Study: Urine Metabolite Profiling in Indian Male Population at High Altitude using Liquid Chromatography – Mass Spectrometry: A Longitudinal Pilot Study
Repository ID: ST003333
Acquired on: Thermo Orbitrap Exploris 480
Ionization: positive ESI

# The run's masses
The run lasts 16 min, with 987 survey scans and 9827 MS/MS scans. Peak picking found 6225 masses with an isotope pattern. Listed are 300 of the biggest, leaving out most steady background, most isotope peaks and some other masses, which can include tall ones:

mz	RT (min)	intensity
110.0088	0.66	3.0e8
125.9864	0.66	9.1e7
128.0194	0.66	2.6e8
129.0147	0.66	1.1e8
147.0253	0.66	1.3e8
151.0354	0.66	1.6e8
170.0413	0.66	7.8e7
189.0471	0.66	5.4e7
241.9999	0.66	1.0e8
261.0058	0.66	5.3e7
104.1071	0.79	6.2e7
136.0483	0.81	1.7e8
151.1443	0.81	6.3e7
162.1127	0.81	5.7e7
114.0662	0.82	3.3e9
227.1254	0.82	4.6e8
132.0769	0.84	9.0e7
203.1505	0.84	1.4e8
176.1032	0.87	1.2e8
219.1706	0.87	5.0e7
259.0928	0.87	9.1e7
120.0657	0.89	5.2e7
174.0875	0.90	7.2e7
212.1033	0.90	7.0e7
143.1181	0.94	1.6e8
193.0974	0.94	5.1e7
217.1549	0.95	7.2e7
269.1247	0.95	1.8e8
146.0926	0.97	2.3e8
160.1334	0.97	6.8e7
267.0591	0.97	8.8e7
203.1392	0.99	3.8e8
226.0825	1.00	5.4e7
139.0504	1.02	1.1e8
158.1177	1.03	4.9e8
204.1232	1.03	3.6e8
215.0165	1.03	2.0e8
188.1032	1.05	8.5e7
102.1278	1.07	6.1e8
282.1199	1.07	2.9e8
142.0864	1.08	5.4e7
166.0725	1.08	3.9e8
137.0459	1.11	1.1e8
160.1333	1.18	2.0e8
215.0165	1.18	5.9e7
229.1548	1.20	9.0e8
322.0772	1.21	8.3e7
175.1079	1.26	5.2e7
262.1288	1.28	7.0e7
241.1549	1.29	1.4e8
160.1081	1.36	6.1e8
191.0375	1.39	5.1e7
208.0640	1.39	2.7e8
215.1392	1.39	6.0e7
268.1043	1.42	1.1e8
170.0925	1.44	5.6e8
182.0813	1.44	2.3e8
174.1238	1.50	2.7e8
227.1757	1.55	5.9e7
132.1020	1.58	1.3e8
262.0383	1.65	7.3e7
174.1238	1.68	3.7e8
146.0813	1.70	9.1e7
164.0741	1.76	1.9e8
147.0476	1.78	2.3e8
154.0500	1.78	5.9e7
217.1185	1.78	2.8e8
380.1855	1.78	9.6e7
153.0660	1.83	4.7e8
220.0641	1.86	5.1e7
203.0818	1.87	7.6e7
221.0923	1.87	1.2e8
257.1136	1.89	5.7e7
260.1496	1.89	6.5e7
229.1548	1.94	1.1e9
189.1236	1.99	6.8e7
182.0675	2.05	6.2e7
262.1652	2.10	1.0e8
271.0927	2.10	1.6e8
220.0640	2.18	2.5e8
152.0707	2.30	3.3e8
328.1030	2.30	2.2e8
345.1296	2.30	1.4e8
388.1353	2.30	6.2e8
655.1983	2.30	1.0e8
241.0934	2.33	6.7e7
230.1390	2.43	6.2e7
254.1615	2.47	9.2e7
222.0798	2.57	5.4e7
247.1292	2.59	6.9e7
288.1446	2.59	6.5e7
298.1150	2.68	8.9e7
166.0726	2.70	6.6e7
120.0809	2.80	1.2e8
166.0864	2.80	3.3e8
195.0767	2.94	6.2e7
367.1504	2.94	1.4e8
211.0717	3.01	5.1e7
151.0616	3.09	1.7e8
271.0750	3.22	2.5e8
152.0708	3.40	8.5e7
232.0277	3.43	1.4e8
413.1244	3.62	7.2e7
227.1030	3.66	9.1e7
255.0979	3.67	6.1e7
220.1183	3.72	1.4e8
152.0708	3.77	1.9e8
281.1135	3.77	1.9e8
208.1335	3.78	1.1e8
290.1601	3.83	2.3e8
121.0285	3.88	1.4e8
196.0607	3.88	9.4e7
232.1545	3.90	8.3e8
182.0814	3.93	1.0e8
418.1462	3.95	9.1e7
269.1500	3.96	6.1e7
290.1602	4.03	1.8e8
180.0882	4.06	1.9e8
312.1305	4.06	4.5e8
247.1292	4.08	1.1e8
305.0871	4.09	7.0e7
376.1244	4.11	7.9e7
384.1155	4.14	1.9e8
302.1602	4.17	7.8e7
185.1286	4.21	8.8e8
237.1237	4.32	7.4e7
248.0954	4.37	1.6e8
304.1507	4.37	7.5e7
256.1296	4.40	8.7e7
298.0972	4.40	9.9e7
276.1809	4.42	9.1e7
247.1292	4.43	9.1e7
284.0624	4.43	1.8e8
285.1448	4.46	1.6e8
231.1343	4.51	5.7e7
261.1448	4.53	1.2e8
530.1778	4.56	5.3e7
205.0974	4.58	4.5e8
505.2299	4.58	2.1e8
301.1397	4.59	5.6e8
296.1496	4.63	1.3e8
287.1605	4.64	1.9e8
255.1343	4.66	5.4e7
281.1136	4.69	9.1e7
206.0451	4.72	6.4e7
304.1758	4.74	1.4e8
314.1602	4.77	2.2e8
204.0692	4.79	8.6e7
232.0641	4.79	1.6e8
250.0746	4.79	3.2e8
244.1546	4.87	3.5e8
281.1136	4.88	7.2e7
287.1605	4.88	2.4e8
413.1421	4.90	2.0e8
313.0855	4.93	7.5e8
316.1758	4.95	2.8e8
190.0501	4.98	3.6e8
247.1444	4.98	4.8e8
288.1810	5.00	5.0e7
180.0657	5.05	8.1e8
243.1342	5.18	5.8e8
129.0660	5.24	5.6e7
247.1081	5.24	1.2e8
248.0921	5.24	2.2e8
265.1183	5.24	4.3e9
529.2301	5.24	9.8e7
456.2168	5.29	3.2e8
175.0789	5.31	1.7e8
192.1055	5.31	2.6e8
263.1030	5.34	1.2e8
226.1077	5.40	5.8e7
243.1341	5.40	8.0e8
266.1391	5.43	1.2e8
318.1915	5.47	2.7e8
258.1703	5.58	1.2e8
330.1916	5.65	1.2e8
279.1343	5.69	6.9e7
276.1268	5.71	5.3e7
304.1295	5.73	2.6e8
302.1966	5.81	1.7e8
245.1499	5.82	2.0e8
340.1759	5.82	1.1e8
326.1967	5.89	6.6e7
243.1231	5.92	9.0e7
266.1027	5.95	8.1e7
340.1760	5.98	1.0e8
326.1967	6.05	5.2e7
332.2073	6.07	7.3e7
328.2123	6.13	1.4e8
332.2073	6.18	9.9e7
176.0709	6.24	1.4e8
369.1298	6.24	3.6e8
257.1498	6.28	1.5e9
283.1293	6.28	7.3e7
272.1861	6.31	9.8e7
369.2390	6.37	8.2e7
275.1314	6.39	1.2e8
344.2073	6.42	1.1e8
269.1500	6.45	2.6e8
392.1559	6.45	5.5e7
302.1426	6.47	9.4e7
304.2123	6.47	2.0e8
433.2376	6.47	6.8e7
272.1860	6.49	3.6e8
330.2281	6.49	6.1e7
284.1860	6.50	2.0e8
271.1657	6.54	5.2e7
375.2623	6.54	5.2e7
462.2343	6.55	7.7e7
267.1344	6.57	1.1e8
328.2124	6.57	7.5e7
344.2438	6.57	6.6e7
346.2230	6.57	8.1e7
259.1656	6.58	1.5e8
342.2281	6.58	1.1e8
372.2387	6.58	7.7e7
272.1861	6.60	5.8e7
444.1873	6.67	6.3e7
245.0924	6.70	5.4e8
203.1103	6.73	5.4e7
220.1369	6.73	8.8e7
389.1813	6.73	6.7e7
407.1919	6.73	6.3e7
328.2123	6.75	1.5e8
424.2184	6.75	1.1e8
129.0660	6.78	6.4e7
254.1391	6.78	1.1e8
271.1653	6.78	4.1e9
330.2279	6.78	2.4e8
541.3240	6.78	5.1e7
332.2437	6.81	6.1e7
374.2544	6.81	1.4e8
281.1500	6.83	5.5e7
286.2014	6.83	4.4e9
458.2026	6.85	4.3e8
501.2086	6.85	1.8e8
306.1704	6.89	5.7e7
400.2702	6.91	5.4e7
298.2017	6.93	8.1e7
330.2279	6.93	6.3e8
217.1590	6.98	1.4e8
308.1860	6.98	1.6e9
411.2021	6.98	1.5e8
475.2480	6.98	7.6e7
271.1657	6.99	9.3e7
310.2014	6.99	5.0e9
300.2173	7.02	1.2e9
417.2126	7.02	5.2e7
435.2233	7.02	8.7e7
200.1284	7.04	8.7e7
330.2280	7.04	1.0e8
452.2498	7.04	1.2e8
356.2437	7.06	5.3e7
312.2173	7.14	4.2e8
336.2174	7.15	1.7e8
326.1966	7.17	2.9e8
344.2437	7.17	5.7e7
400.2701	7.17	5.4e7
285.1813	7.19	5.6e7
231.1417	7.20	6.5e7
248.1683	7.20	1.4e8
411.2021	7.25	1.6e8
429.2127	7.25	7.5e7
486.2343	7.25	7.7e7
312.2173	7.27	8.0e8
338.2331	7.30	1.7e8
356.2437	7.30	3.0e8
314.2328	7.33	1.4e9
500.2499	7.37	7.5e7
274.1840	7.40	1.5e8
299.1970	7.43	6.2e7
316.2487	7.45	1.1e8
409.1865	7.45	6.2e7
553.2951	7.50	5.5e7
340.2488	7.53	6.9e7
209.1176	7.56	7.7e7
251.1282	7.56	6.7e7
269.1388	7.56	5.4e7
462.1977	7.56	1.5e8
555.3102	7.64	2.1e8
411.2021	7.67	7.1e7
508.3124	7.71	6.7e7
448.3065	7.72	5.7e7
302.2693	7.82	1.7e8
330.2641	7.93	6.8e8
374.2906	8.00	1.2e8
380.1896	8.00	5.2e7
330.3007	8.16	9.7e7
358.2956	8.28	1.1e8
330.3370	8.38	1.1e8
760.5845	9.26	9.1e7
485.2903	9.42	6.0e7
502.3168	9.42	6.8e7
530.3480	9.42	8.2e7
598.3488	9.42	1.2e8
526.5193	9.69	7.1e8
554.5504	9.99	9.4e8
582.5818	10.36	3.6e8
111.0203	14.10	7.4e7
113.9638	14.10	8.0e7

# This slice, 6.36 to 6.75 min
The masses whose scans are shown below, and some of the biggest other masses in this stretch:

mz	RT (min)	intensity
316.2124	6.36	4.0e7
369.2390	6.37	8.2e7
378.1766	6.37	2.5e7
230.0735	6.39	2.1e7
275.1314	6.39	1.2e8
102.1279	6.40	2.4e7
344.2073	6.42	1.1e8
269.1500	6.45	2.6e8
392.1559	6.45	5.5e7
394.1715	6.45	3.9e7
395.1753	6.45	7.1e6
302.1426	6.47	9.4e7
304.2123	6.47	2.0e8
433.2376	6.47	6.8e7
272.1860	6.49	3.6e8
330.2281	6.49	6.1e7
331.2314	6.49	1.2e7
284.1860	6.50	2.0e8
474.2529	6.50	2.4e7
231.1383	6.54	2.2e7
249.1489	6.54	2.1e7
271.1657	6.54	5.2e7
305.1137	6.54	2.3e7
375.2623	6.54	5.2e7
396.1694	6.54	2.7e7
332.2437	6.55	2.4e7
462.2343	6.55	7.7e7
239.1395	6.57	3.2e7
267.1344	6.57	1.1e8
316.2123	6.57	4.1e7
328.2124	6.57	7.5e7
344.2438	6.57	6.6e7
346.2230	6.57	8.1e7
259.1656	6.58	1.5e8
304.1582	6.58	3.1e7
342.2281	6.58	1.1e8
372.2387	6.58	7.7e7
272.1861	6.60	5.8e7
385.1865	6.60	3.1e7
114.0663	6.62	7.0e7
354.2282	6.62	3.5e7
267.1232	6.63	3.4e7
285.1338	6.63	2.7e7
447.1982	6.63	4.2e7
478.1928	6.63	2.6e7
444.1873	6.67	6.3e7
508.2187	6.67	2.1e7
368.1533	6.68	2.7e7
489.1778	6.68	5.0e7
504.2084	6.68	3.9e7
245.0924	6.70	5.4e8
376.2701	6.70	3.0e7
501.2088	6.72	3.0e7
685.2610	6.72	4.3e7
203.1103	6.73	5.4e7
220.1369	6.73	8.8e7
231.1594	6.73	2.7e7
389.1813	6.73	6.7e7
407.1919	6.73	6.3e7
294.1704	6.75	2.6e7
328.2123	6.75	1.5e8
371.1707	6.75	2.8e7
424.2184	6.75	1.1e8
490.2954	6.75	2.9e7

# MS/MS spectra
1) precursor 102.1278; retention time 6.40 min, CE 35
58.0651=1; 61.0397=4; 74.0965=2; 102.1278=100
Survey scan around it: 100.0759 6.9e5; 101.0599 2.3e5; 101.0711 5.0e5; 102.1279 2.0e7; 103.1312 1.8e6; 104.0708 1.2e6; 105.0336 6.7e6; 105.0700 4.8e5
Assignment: The ion is C6H16N+.

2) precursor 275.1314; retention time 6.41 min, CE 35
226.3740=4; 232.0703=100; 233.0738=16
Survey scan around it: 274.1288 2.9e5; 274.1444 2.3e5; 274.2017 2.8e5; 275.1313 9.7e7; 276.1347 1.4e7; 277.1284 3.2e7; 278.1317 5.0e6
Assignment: The ion is C16H20ClN2+. This scan alone may not settle the call. Much of the strong signal is not assigned to this ion.

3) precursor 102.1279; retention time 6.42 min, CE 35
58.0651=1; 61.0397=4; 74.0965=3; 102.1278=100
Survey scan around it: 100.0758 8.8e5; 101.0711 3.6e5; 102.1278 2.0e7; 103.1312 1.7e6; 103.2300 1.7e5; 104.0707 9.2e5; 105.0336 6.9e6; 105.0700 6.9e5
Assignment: C6H16N+; most likely C6H15N as [M+H]+. No structure assigned.

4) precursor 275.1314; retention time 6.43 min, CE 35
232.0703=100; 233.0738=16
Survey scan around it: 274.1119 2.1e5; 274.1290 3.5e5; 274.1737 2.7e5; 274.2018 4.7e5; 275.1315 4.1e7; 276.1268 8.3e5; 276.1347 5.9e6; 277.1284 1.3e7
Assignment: The ion is C16H20ClN2+. This scan alone may not settle the call. Much of the strong signal is not assigned to this ion.

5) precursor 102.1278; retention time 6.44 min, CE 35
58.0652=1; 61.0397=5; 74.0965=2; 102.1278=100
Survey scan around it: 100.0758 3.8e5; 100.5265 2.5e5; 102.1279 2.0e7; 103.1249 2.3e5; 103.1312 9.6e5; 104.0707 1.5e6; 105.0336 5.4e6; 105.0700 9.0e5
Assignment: The ion is C6H16N+.

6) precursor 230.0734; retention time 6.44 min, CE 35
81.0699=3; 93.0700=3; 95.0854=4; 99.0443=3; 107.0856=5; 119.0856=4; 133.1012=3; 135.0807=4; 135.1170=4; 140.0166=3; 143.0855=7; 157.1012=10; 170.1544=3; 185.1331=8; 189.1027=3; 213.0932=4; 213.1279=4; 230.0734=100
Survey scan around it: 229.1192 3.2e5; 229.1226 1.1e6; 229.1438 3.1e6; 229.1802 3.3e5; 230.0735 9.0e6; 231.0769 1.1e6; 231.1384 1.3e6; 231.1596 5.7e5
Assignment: The ion is C14H13ClN+. May be an in-source fragment.

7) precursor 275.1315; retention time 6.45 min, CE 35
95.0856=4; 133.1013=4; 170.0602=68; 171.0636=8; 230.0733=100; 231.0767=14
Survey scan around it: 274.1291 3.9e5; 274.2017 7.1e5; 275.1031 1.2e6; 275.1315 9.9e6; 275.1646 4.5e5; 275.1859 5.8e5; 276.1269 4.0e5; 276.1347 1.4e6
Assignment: Likely chlorpheniramine, CN(C)CCC(c1ccc(Cl)cc1)c1ccccn1 (C16H19ClN2, [M+H]+). This scan alone may not settle the call. Estimated probability 0.88.
Peaks:
  m/z 230.0733 C14H13ClN+
  m/z 170.0602 C8H11ClN2+•
  m/z 133.1013 C10H13+
Possible structures for C16H19ClN2 [M+H]+ (probability):
  chlorpheniramine, CN(C)CCC(c1ccc(Cl)cc1)c1ccccn1, p=0.88
  none of these, p=0.12

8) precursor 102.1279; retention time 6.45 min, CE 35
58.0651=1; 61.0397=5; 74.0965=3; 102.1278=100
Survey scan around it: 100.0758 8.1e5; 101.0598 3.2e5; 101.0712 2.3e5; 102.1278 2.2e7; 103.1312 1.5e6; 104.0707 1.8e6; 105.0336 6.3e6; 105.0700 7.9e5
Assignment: C6H16N+; most likely C6H15N as [M+H]+. No structure assigned.

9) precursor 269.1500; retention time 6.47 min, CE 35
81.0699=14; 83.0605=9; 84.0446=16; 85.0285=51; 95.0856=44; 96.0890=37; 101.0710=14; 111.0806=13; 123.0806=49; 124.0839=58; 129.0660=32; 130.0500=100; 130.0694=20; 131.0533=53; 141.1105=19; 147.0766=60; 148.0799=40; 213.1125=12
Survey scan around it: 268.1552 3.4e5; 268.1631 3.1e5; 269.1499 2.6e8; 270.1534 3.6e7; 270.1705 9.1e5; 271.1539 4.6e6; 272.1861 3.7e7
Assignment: Ion formula probably C13H21N2O4+. Estimated probability 0.81. Class: Carboxylic acids and derivatives.
Peaks:
  m/z 213.1125 C11H17O4+
  m/z 147.0766 C5H11N2O3+
  m/z 130.0500 C5H8NO3+
  m/z 129.0660 C5H9N2O2+
  m/z 123.0806 C8H11O+
  m/z 111.0806 C7H11O+
  m/z 101.0710 C4H9N2O+
  m/z 95.0856 C7H11+
  m/z 85.0285 C4H5O2+
  m/z 84.0446 C4H6NO+
  m/z 83.0605 C4H7N2+
  m/z 81.0699 C6H9+

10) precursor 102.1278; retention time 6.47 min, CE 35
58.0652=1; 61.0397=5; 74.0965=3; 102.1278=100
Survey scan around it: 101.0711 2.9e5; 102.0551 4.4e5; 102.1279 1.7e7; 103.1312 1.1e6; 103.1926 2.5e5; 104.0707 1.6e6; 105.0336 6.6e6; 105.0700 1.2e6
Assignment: The ion is C6H16N+.

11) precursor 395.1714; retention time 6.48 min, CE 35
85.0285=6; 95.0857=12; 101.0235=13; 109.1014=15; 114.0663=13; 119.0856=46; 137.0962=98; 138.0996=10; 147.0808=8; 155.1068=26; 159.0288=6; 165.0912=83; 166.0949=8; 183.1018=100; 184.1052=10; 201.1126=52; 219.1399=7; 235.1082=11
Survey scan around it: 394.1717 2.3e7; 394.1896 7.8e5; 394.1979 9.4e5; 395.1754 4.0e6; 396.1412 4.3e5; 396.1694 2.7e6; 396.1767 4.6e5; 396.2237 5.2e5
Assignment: Low-mass fragments fit 165.0912 C10H13O2+, 159.0288 C6H7O5+, 155.1068 C9H15O2+, 137.0962 C9H13O+, 119.0856 C9H11+, 114.0663 C4H8N3O+, 109.1014 C8H13+, 101.0235 C4H5O3+, 95.0857 C7H11+, 85.0285 C4H5O2+. Tentative formulas, best first: C21H23N4O4+ 0.20.

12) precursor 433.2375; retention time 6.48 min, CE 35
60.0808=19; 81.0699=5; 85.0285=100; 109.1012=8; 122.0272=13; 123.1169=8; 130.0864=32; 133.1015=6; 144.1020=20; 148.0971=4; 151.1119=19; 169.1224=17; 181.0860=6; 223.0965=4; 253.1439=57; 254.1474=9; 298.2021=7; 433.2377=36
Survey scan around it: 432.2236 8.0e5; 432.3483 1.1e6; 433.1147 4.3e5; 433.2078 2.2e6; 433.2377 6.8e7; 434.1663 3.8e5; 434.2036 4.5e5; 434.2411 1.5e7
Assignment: C20H37N2O6S+; most likely C20H36N2O6S as [M+H]+. No structure assigned. Estimated probability 0.93.
Peaks:
  m/z 433.2377 C20H37N2O6S+ precursor
  m/z 298.2021 C16H28NO4+
  m/z 253.1439 C14H21O4+
  m/z 181.0860 C10H13O3+
  m/z 169.1224 C10H17O2+
  m/z 151.1119 C10H15O+
  m/z 144.1020 C7H14NO2+
  m/z 133.1015 C10H13+
  m/z 130.0864 C6H12NO2+
  m/z 123.1169 C9H15+
  m/z 122.0272 C3H8NO2S+
  m/z 109.1012 C8H13+
  m/z 85.0285 C4H5O2+
  m/z 81.0699 C6H9+
  m/z 60.0808 C3H10N+
Possible structures for C20H36N2O6S [M+H]+ (probability):
  CCCCCC=CC(CC(=O)OC(CC(=O)[O-])C[N+](C)(C)C)SCC(N)C(=O)O (in silico), p=0.14
  CCCCCC=CC(CC(=O)OC(CCC(=O)[O-])[N+](C)(C)C)SCC(N)C(=O)O (in silico), p=0.03
  none of these, p=0.83

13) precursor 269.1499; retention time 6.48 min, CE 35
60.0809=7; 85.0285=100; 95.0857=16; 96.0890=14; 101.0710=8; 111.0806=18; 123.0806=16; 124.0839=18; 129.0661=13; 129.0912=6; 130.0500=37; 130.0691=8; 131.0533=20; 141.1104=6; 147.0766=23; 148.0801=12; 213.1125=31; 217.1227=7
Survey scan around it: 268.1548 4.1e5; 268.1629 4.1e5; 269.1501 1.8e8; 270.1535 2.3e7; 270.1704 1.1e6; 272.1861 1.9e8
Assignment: C13H21N2O4+; most likely C13H20N2O4 as [M+H]+. No structure assigned. Estimated probability 0.81.
Peaks:
  m/z 213.1125 C11H17O4+
  m/z 147.0766 C5H11N2O3+
  m/z 130.0500 C5H8NO3+
  m/z 129.0912 C7H13O2+
  m/z 129.0661 C5H9N2O2+
  m/z 123.0806 C8H11O+
  m/z 111.0806 C7H11O+
  m/z 101.0710 C4H9N2O+
  m/z 95.0857 C7H11+
  m/z 85.0285 C4H5O2+
  m/z 60.0809 C3H10N+

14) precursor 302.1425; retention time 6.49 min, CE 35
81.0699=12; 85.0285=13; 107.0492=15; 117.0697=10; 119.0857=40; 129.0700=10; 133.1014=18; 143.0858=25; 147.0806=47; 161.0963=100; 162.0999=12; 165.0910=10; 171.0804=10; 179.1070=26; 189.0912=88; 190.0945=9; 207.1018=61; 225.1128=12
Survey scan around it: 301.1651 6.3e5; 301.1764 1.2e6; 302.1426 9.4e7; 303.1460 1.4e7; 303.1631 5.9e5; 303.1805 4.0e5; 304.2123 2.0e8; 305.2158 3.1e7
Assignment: C14H24NO4S+; most likely C14H20O4S as [M+NH4]+. No structure assigned. Estimated probability 0.91.
Peaks:
  m/z 225.1128 C12H17O4+
  m/z 207.1018 C12H15O3+
  m/z 189.0912 C12H13O2+
  m/z 179.1070 C11H15O2+
  m/z 171.0804 C12H11O+
  m/z 165.0910 C10H13O2+
  m/z 161.0963 C11H13O+
  m/z 147.0806 C10H11O+
  m/z 143.0858 C11H11+
  m/z 133.1014 C10H13+
  m/z 129.0700 C10H9+
  m/z 119.0857 C9H11+
  m/z 117.0697 C9H9+
  m/z 107.0492 C7H7O+
  m/z 85.0285 C4H5O2+
  m/z 81.0699 C6H9+

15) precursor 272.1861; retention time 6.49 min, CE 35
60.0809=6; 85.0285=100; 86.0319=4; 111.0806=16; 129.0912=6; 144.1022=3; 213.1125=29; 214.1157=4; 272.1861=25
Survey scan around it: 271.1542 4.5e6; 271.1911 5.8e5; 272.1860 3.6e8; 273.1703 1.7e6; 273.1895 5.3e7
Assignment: Fragments are those of a acylcarnitine. Mass fits CAR 7:1, C14H25NO4, as [M+H]+.
Peaks:
  m/z 272.1861 C14H26NO4+ precursor
  m/z 213.1125 C11H17O4+
  m/z 129.0912 C7H13O2+
  m/z 111.0806 C7H11O+
  m/z 85.0285 C4H5O2+
  m/z 60.0809 C3H10N+

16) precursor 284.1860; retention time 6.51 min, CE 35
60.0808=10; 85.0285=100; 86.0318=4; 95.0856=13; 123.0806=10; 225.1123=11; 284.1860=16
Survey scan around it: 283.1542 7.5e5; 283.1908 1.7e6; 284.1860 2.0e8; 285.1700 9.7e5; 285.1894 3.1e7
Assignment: Level 3: CAR 8:2 | C15H25NO4 | [M+H]+.
Peaks:
  m/z 284.1860 C15H26NO4+ precursor
  m/z 225.1123 C12H17O4+
  m/z 123.0806 C8H11O+
  m/z 95.0856 C7H11+
  m/z 85.0285 C4H5O2+
  m/z 60.0808 C3H10N+

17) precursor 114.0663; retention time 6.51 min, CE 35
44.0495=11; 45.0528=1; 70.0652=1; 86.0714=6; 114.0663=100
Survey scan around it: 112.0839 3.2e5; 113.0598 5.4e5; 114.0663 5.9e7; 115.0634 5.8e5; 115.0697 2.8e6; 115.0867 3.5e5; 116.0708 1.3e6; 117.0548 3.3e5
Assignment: C4H8N3O+; most likely C4H7N3O as [M+H]+. No structure assigned. Estimated probability 0.87.
Peaks:
  m/z 114.0663 C4H8N3O+ precursor
  m/z 86.0714 C3H8N3+
  m/z 44.0495 C2H6N+
Possible structures for C4H7N3O [M+H]+ (probability):
  Creatinine, Cn1cc(O)nc1N, p=0.20
  none of these, p=0.80

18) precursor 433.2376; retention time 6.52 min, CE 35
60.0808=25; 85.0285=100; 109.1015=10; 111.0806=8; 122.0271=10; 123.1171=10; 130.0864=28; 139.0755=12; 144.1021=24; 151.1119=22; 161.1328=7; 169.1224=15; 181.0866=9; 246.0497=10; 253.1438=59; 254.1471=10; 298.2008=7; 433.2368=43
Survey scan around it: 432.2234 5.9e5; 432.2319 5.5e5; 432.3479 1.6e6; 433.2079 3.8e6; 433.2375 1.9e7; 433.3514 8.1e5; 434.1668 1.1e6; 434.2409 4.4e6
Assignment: C20H37N2O6S+; most likely C20H36N2O6S as [M+H]+. No structure assigned. Estimated probability 0.90.
Peaks:
  m/z 433.2368 C20H37N2O6S+ precursor
  m/z 298.2008 C16H28NO4+
  m/z 253.1438 C14H21O4+
  m/z 181.0866 C10H13O3+
  m/z 169.1224 C10H17O2+
  m/z 161.1328 C12H17+
  m/z 151.1119 C10H15O+
  m/z 144.1021 C7H14NO2+
  m/z 139.0755 C8H11O2+
  m/z 130.0864 C6H12NO2+
  m/z 123.1171 C9H15+
  m/z 122.0271 C3H8NO2S+
  m/z 111.0806 C7H11O+
  m/z 109.1015 C8H13+
  m/z 85.0285 C4H5O2+
  m/z 60.0808 C3H10N+
Possible structures for C20H36N2O6S [M+H]+ (probability):
  CCCCCC=CC(CC(=O)OC(CC(=O)[O-])C[N+](C)(C)C)SCC(N)C(=O)O (in silico), p=0.14
  CCCCCC=CC(CC(=O)OC(CCC(=O)[O-])[N+](C)(C)C)SCC(N)C(=O)O (in silico), p=0.03
  none of these, p=0.83

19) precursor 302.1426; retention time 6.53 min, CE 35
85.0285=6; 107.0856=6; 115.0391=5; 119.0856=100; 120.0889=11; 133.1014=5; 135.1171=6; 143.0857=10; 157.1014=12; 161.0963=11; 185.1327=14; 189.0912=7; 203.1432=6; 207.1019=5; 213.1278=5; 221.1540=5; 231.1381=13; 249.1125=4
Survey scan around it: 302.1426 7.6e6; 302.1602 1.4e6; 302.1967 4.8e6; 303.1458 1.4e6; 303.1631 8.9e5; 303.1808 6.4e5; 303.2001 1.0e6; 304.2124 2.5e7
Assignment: C14H24NO4S+; most likely C14H20O4S as [M+NH4]+. No structure assigned. This scan alone may not settle the call. Estimated probability 0.85.
Peaks:
  m/z 221.1540 C14H21O2+
  m/z 207.1019 C12H15O3+
  m/z 203.1432 C14H19O+
  m/z 189.0912 C12H13O2+
  m/z 161.0963 C11H13O+
  m/z 157.1014 C12H13+
  m/z 143.0857 C11H11+
  m/z 135.1171 C10H15+
  m/z 133.1014 C10H13+
  m/z 119.0856 C9H11+
  m/z 115.0391 C5H7O3+
  m/z 107.0856 C8H11+
  m/z 85.0285 C4H5O2+

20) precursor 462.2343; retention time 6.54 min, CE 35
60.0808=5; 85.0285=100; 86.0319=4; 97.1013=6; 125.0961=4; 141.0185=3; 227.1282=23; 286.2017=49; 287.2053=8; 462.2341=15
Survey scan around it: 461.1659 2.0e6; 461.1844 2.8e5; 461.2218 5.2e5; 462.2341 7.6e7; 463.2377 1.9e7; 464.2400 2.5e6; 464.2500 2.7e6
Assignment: The ion is C21H36NO10+. Estimated probability 0.99.
Peaks:
  m/z 462.2341 C21H36NO10+ precursor
  m/z 286.2017 C15H28NO4+
  m/z 227.1282 C12H19O4+
  m/z 125.0961 C8H13O+
  m/z 97.1013 C7H13+
  m/z 85.0285 C4H5O2+
  m/z 60.0808 C3H10N+

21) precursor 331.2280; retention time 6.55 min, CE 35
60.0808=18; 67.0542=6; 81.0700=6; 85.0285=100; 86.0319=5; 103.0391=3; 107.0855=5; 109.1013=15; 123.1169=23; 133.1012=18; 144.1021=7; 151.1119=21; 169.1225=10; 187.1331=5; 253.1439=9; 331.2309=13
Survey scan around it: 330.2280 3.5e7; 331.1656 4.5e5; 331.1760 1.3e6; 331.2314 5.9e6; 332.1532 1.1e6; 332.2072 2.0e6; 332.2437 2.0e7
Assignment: Low-mass fragments fit 169.1225 C10H17O2+, 151.1119 C10H15O+, 133.1012 C10H13+, 123.1169 C9H15+, 109.1013 C8H13+, 107.0855 C8H11+, 85.0285 C4H5O2+, 81.0700 C6H9+, 67.0542 C5H7+, 60.0808 C3H10N+.

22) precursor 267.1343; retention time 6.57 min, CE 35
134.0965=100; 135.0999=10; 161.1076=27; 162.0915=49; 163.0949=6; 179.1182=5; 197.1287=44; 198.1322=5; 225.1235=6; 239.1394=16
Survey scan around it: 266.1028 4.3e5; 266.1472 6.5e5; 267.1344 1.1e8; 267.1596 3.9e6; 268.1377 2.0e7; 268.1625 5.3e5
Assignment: C13H19N2O4+; most likely C13H18N2O4 as [M+H]+. No structure assigned. Estimated probability 0.91.
Peaks:
  m/z 239.1394 C12H19N2O3+
  m/z 225.1235 C11H17N2O3+
  m/z 197.1287 C10H17N2O2+
  m/z 179.1182 C10H15N2O+
  m/z 162.0915 C10H12NO+
  m/z 161.1076 C10H13N2+
  m/z 134.0965 C9H12N+
Possible structures for C13H18N2O4 [M+H]+ (probability):
  CC(=O)NC(CCCCn1cccc1C=O)C(=O)O (in silico), p=0.19
  none of these, p=0.81

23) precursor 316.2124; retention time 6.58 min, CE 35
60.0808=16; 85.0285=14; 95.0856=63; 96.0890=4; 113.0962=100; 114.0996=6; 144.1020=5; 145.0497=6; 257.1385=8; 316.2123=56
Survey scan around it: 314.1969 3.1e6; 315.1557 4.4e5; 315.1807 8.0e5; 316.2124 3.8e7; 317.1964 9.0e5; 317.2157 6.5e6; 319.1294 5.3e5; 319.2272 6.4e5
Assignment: C16H30NO5+; most likely C16H29NO5 as [M+H]+. No structure assigned. Estimated probability 0.90.
Peaks:
  m/z 316.2123 C16H30NO5+ precursor
  m/z 257.1385 C13H21O5+
  m/z 145.0497 C6H9O4+
  m/z 144.1020 C7H14NO2+
  m/z 113.0962 C7H13O+
  m/z 95.0856 C7H11+
  m/z 85.0285 C4H5O2+
  m/z 60.0808 C3H10N+

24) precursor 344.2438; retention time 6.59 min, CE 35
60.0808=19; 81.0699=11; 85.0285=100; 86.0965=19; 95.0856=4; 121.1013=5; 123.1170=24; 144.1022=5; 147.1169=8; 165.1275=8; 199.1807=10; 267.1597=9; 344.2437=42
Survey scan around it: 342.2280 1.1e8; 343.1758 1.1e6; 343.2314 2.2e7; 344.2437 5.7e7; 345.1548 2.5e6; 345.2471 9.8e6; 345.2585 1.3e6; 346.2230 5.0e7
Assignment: Level 3: CAR 11:1;O | C18H33NO5 | [M+H]+. The places of the oxygens and of any double bond are not determined.
Peaks:
  m/z 344.2437 C18H34NO5+ precursor
  m/z 267.1597 C15H23O4+
  m/z 165.1275 C11H17O+
  m/z 147.1169 C11H15+
  m/z 144.1022 C7H14NO2+
  m/z 123.1170 C9H15+
  m/z 121.1013 C9H13+
  m/z 86.0965 C5H12N+
  m/z 85.0285 C4H5O2+
  m/z 81.0699 C6H9+
  m/z 60.0808 C3H10N+

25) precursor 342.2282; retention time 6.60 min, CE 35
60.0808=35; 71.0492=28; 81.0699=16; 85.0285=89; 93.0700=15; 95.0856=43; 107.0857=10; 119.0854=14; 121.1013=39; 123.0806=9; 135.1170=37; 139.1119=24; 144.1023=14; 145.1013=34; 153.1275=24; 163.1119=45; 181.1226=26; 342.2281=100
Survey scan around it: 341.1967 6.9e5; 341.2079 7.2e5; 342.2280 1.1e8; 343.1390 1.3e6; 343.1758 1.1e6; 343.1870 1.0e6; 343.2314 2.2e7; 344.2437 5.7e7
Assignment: Level 3: CAR 11:2;O | C18H31NO5 | [M+H]+.
Peaks:
  m/z 342.2281 C18H32NO5+ precursor
  m/z 181.1226 C11H17O2+
  m/z 163.1119 C11H15O+
  m/z 153.1275 C10H17O+
  m/z 145.1013 C11H13+
  m/z 144.1023 C7H14NO2+
  m/z 139.1119 C9H15O+
  m/z 135.1170 C10H15+
  m/z 123.0806 C8H11O+
  m/z 121.1013 C9H13+
  m/z 119.0854 C9H11+
  m/z 107.0857 C8H11+
  m/z 95.0856 C7H11+
  m/z 93.0700 C7H9+
  m/z 85.0285 C4H5O2+
  m/z 81.0699 C6H9+
  m/z 71.0492 C4H7O+
  m/z 60.0808 C3H10N+

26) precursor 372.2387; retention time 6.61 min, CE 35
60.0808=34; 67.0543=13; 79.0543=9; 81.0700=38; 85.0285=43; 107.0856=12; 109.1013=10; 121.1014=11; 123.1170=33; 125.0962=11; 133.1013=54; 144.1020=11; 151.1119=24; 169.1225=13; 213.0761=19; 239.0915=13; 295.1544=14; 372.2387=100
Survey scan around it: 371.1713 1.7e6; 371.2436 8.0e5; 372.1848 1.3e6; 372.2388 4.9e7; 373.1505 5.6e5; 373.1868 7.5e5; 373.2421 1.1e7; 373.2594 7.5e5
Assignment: CAR 12:2;O2, C19H33NO6, [M+H]+; acylcarnitine by its class-specific fragments.
Peaks:
  m/z 372.2387 C19H34NO6+ precursor
  m/z 295.1544 C16H23O5+
  m/z 213.0761 C10H13O5+
  m/z 169.1225 C10H17O2+
  m/z 151.1119 C10H15O+
  m/z 144.1020 C7H14NO2+
  m/z 133.1013 C10H13+
  m/z 125.0962 C8H13O+
  m/z 123.1170 C9H15+
  m/z 121.1014 C9H13+
  m/z 109.1013 C8H13+
  m/z 107.0856 C8H11+
  m/z 85.0285 C4H5O2+
  m/z 81.0700 C6H9+
  m/z 79.0543 C6H7+
  m/z 67.0543 C5H7+
  m/z 60.0808 C3H10N+

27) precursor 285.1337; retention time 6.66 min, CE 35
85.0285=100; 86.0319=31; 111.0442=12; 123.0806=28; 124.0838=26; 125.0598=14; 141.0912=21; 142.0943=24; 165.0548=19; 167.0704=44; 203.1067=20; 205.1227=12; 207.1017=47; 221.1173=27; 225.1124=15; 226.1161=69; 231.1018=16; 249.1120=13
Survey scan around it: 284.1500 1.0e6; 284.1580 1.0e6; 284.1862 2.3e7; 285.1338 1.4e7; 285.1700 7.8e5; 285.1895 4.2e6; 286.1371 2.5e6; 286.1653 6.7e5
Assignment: C14H21O6+; most likely C14H20O6 as [M+H]+. No structure assigned. Estimated probability 0.92.
Peaks:
  m/z 249.1120 C14H17O4+
  m/z 231.1018 C14H15O3+
  m/z 225.1124 C12H17O4+
  m/z 221.1173 C13H17O3+
  m/z 207.1017 C12H15O3+
  m/z 205.1227 C13H17O2+
  m/z 203.1067 C13H15O2+
  m/z 167.0704 C9H11O3+
  m/z 165.0548 C9H9O3+
  m/z 141.0912 C8H13O2+
  m/z 125.0598 C7H9O2+
  m/z 123.0806 C8H11O+
  m/z 111.0442 C6H7O2+
  m/z 85.0285 C4H5O2+

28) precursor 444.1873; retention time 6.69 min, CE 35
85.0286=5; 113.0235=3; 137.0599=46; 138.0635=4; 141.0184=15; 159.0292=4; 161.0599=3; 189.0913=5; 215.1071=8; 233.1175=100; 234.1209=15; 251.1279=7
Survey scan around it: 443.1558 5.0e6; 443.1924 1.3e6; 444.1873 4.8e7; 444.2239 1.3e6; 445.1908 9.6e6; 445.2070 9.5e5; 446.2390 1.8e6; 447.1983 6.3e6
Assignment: C20H30NO10+; most likely C20H26O10 as [M+NH4]+. No structure assigned. Estimated probability 0.95.
Peaks:
  m/z 251.1279 C14H19O4+
  m/z 233.1175 C14H17O3+
  m/z 215.1071 C14H15O2+
  m/z 189.0913 C12H13O2+
  m/z 159.0292 C6H7O5+
  m/z 141.0184 C6H5O4+
  m/z 137.0599 C8H9O2+
  m/z 85.0286 C4H5O2+
Possible structures for C20H26O10 [M+NH4]+ (probability):
  delta-CEHC glucuronide, Cc1cc(OC2OC(C(=O)O)C(O)C(O)C2O)cc2c1OC(C)(CCC(=O)O)CC2, p=0.13
  none of these, p=0.87

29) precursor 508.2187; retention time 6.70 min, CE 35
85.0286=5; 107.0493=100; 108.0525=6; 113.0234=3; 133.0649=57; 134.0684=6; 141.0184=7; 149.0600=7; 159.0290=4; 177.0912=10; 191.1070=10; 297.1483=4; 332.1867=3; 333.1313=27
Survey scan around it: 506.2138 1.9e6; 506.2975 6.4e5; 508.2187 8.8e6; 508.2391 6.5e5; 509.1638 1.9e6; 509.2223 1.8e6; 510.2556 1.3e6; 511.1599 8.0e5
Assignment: C25H34NO10+; most likely C25H30O10 as [M+NH4]+. No structure assigned. Estimated probability 0.98.
Peaks:
  m/z 191.1070 C12H15O2+
  m/z 177.0912 C11H13O2+
  m/z 149.0600 C9H9O2+
  m/z 141.0184 C6H5O4+
  m/z 133.0649 C9H9O+
  m/z 107.0493 C7H7O+
  m/z 85.0286 C4H5O2+

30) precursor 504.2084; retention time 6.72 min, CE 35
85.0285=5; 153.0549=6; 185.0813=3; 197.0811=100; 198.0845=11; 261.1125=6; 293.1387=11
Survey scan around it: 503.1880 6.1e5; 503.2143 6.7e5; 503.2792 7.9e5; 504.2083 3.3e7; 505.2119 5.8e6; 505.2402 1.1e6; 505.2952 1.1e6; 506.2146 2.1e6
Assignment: C22H34NO12+; most likely C22H30O12 as [M+NH4]+. No structure assigned. Estimated probability 0.99.
Peaks:
  m/z 293.1387 C16H21O5+
  m/z 261.1125 C15H17O4+
  m/z 197.0811 C10H13O4+
  m/z 153.0549 C8H9O3+
  m/z 85.0285 C4H5O2+

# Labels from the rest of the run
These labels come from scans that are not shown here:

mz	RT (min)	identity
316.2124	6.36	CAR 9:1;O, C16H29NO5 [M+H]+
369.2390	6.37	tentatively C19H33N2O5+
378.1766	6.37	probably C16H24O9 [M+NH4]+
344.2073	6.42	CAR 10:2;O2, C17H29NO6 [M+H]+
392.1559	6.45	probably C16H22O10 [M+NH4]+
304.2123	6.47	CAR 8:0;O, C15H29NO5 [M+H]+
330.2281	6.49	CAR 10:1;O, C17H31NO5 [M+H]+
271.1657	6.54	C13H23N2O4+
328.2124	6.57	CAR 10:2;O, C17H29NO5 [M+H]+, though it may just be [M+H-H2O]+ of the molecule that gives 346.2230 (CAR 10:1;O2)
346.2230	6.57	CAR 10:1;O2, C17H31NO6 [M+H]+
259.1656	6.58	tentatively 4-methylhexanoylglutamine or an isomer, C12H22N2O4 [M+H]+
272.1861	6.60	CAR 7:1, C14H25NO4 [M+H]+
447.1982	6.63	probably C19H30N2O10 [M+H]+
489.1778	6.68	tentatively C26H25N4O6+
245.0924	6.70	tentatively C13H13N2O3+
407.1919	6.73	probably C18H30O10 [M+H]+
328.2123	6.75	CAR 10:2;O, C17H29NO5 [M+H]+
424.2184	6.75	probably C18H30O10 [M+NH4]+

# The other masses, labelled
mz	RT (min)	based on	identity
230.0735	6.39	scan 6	probably C14H13ClN+
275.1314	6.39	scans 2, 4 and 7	likely chlorpheniramine, C16H19ClN2 [M+H]+
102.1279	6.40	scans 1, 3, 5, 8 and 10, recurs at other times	probably C6H15N [M+H]+ (perhaps background, or a peak's tail)
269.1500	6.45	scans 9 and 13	probably C13H20N2O4 [M+H]+
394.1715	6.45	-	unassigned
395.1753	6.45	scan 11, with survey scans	probably an isotope peak of 394.1715
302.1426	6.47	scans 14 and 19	probably C14H20O4S [M+NH4]+
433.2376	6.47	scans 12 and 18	probably C20H36N2O6S [M+H]+
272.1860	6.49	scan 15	CAR 7:1, C14H25NO4 [M+H]+
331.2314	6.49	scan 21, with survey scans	probably an isotope peak of 330.2281
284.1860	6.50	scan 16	CAR 8:2, C15H25NO4 [M+H]+
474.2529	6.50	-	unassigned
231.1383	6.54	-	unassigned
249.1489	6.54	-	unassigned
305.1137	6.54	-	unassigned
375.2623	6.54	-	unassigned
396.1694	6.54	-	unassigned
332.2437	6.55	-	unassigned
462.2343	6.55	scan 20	C21H36NO10+
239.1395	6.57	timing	probably an in-source fragment of the molecule that gives 267.1344 (C13H18N2O4)
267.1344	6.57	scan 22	probably C13H18N2O4 [M+H]+
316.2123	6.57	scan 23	probably C16H29NO5 [M+H]+
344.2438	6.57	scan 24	CAR 11:1;O, C18H33NO5 [M+H]+
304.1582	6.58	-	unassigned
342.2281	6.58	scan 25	CAR 11:2;O, C18H31NO5 [M+H]+
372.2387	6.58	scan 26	CAR 12:2;O2, C19H33NO6 [M+H]+
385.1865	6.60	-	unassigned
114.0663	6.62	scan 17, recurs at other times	probably C4H7N3O [M+H]+ (perhaps background, or a peak's tail)
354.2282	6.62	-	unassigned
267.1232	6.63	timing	probably [M+H-H2O]+ of the molecule that gives 285.1338 (C14H20O6)
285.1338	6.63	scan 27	probably C14H20O6 [M+H]+
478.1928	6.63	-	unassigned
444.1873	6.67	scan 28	probably C20H26O10 [M+NH4]+
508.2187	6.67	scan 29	probably C25H30O10 [M+NH4]+
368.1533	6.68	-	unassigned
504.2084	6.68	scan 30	probably C22H30O12 [M+NH4]+
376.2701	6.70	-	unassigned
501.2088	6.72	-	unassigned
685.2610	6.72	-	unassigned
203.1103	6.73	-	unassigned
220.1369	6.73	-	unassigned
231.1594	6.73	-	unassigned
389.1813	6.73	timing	probably [M+H-H2O]+ of the molecule that gives 424.2184 (C18H30O10)
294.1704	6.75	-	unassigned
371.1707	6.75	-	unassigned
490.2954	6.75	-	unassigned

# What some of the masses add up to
- At 6.57 min, 2 masses probably come from one molecule, C13H18N2O4: 267.1344 [M+H]+ and 239.1395 fragment.
- At 6.63 min, 2 masses probably come from one molecule, C14H20O6: 285.1338 [M+H]+ and 267.1232 [M+H-H2O]+.
- At 6.75 min, 2 masses probably come from one molecule, C18H30O10: 424.2184 [M+NH4]+ and 389.1813 [M+H-H2O]+.